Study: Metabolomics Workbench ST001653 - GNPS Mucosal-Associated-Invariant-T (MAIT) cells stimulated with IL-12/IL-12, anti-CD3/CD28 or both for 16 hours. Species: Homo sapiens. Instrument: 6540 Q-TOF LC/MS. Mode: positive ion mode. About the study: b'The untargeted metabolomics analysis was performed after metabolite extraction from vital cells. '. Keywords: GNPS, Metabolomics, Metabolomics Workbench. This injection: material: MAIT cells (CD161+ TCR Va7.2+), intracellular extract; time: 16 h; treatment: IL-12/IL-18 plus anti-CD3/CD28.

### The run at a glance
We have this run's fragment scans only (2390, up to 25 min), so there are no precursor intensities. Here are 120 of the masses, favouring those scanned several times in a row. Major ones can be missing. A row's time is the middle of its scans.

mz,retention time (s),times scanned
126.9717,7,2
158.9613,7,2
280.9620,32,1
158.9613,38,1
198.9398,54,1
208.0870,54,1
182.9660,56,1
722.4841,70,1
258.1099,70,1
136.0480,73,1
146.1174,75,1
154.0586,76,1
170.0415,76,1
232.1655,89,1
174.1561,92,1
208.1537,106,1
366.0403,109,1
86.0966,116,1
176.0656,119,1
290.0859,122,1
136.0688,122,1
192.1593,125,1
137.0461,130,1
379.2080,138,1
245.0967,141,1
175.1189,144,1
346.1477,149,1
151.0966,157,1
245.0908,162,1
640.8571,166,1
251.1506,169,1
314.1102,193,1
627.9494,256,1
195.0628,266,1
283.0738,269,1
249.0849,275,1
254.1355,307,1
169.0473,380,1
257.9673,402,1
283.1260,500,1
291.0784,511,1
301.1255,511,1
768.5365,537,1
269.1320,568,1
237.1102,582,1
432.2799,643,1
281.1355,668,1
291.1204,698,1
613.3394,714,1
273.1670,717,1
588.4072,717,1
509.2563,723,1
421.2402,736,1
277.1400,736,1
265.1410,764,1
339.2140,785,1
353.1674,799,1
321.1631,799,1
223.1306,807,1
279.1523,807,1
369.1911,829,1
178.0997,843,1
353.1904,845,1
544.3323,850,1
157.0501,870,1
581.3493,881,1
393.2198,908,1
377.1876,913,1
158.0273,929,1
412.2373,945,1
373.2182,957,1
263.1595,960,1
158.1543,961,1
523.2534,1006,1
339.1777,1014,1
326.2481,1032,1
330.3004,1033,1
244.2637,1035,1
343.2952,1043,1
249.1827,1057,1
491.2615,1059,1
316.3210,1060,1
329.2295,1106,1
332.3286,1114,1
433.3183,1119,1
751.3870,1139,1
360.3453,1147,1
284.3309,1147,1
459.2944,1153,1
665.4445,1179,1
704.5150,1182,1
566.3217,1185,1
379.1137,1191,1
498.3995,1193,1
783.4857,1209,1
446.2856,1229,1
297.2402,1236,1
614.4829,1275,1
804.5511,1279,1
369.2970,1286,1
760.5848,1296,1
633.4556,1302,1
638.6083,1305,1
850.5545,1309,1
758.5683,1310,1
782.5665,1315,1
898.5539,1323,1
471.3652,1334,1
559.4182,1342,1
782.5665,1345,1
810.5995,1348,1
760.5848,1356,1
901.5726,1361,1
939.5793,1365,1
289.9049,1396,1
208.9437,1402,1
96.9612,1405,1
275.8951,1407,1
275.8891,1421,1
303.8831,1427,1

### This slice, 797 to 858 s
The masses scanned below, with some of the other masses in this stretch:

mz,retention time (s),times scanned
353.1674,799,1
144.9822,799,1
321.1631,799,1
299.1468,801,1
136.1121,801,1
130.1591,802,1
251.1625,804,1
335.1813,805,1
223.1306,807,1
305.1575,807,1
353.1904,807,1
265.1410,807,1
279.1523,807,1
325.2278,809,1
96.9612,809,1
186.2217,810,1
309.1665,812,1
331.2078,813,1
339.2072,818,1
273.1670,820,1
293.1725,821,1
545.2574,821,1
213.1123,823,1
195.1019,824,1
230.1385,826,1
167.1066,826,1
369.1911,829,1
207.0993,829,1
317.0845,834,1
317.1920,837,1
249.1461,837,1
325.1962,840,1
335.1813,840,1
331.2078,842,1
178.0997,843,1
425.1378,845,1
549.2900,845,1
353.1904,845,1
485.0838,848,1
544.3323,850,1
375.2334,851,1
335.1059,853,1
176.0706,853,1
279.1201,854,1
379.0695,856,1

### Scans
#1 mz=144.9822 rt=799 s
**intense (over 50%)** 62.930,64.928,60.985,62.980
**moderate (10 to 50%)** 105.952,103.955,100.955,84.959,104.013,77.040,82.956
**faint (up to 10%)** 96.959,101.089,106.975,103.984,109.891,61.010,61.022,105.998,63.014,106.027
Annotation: Reads as inorganic or metal-containing ion.

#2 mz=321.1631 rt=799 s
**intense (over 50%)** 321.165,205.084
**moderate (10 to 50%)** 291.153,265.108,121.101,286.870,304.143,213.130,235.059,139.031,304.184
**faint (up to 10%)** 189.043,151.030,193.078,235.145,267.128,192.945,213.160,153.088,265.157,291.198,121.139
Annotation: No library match. Formula: undetermined. Losses from the precursor: CH2O to 291.153. Fragments with one fitting formula: 121.101 C9H13+.

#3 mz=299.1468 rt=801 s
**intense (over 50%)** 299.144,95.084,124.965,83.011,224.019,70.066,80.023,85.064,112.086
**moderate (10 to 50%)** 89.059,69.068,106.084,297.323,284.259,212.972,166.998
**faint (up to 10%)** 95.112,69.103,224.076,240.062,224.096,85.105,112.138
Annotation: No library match. Formula: undetermined. Fragments with one fitting formula: 89.059 C4H9O2+, 70.066 C4H8N+.

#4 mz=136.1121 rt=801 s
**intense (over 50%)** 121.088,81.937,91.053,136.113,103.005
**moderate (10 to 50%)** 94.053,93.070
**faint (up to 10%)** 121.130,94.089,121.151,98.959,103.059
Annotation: The ion is C9H14N+.
Peak assignments:
136.113 C9H14N+ precursor
121.088 C8H11N+•
93.070 C7H9+
91.053 C7H7+

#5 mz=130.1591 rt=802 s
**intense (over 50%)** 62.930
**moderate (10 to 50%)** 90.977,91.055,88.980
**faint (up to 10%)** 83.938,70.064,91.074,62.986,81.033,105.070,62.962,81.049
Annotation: Ion formula probably C8H20N+. Some main peaks are unassigned, so the spectrum may be mixed.

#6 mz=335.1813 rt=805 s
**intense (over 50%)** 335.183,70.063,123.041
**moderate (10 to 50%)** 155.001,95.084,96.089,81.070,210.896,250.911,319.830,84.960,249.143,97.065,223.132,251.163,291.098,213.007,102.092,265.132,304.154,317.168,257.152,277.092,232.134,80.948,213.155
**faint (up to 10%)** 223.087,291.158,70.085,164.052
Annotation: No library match. Formula: undetermined. Fragments with one fitting formula: 102.092 C5H12NO+, 81.070 C6H9+.

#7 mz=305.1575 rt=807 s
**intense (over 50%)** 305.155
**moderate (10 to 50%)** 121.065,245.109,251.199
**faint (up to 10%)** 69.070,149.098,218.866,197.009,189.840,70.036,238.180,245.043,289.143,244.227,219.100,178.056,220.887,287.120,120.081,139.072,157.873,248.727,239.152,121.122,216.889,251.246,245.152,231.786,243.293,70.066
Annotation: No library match. Formula: undetermined. Fragments with one fitting formula: 120.081 C8H10N+, 69.070 C5H9+.

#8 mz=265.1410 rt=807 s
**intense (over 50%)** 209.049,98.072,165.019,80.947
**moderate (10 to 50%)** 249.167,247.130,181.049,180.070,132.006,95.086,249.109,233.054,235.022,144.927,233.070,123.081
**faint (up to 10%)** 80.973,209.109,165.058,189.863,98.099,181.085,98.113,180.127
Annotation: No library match. Formula: undetermined. Losses from the precursor: H2O to 247.130. Fragments with one fitting formula: 123.081 C8H11O+, 95.086 C7H11+.

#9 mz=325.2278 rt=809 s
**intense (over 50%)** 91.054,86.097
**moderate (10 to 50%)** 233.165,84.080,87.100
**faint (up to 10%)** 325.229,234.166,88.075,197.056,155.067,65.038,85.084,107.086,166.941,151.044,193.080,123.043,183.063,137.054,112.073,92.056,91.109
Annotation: Ion formula probably C21H29N2O+. The call may need more than this one scan.
Candidates for C21H29N2O [M]+, with the chance of each:
Denatonium, CC[N+](CC)(CC(=O)Nc1c(C)cccc1C)Cc1ccccc1, p=0.47
none of these, p=0.53
Peak assignments:
325.229 C21H29N2O+ precursor
233.165 C14H21N2O+
91.054 C7H7+
88.075 C4H10NO+
86.097 C5H12N+

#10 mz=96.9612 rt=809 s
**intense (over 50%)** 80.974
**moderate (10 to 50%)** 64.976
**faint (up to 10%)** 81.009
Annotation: Reads as inorganic or metal-containing ion.

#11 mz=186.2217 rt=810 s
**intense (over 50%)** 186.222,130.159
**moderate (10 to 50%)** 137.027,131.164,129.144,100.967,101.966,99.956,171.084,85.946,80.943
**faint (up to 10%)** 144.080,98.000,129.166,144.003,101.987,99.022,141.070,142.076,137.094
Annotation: The ion is C12H28N+. Some main peaks are unassigned, so the spectrum may be mixed.

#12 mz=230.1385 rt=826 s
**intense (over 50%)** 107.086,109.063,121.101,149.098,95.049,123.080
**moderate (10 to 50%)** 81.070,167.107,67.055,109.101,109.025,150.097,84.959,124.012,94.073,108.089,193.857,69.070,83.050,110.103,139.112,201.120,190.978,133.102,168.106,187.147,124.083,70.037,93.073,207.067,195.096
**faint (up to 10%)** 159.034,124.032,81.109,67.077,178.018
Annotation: The ion is C11H20NO4+.
Peak assignments:
167.107 C10H15O2+
139.112 C9H15O+
123.080 C8H11O+
121.101 C9H13+
109.101 C8H13+
107.086 C8H11+
95.049 C6H7O+
83.050 C5H7O+
81.070 C6H9+
69.070 C5H9+
67.055 C5H7+

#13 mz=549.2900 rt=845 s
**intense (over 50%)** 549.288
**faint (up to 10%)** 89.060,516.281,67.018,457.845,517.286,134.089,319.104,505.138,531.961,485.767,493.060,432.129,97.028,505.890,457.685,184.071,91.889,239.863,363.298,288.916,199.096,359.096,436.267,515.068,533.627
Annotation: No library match. Formula: undetermined. Fragments with one fitting formula: 89.060 C4H9O2+, 67.018 C4H3O+.

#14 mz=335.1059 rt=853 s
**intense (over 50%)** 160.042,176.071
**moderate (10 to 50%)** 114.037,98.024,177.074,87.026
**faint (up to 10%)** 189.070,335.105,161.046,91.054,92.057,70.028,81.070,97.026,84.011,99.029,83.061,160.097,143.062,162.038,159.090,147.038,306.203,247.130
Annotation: Formula C16H18N2O4S, ion [M+H]+. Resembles Penicillin G (CC1(C)SC2C(NC(=O)Cc3ccccc3)C(=O)N2C1C(=O)O) but not peak for peak; possibly an isomer. Class: Organic acids and derivatives > Carboxylic acids and derivatives.
Peak assignments:
335.105 C16H19N2O4S+ precursor
176.071 C10H10NO2+
160.042 C6H10NO2S+
114.037 C5H8NS+
98.024 C4H4NO2+
91.054 C7H7+
87.026 C4H7S+
70.028 C3H4NO+

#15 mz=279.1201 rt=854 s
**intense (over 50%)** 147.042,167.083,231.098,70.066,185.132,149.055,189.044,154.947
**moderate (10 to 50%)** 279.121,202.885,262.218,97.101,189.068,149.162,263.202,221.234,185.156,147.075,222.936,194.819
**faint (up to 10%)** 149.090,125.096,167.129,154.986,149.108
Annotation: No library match. Formula: undetermined. Fragments with one fitting formula: 167.129 C8H15N4+, 97.101 C7H13+.

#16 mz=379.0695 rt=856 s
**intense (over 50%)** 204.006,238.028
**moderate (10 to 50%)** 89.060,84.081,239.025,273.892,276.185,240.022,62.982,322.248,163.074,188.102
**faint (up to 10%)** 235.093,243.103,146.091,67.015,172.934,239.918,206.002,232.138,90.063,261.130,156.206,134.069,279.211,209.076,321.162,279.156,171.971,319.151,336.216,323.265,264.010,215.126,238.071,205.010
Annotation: Appears at about the same time as scan 14, and the two masses fit one molecule, C16H18N2O4S, as [M+H]+ there and [M+2Na-H]+ here. Going by this scan only: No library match. Formula: undetermined. Fragments with one fitting formula: 89.060 C4H9O2+, 84.081 C5H10N+.

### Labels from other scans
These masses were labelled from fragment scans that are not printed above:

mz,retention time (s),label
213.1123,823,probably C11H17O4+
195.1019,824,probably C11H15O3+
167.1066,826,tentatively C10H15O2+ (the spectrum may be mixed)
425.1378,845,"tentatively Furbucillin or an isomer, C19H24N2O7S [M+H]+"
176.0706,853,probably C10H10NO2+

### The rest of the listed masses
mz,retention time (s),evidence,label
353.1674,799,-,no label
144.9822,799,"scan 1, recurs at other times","probably an inorganic or metal-containing ion (perhaps background, or a peak's tail)"
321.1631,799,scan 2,no label
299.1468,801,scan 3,no label
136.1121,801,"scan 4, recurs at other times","C9H14N+ (perhaps background, or a peak's tail)"
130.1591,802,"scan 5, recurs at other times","tentatively C8H20N+ (the spectrum may be mixed) (perhaps background, or a peak's tail)"
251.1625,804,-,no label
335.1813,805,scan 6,no label
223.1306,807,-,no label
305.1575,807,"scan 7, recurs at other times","no label (perhaps background, or a peak's tail)"
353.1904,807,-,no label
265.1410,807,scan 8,no label
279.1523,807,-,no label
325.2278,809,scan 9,tentatively C21H29N2O+
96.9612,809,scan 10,probably an inorganic or metal-containing ion
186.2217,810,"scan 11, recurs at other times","probably C12H28N+ (the spectrum may be mixed) (perhaps background, or a peak's tail)"
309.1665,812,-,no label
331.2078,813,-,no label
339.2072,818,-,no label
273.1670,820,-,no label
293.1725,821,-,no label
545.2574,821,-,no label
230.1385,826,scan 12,C11H20NO4+
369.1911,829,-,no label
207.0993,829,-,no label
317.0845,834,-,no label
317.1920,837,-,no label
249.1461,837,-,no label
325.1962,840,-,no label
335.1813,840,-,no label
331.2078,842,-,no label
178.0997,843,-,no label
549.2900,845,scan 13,no label
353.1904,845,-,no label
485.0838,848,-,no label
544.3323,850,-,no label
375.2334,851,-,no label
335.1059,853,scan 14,"tentatively Penicillin G or an isomer, C16H18N2O4S [M+H]+"
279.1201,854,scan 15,no label
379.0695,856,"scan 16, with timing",probably [M+2Na-H]+ of the molecule that gives 335.1059 (tentatively Penicillin G or an isomer)

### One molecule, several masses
- At 853 s, 2 masses probably come from one molecule, tentatively Penicillin G or an isomer (C16H18N2O4S): 335.1059 [M+H]+ and 379.0695 [M+2Na-H]+.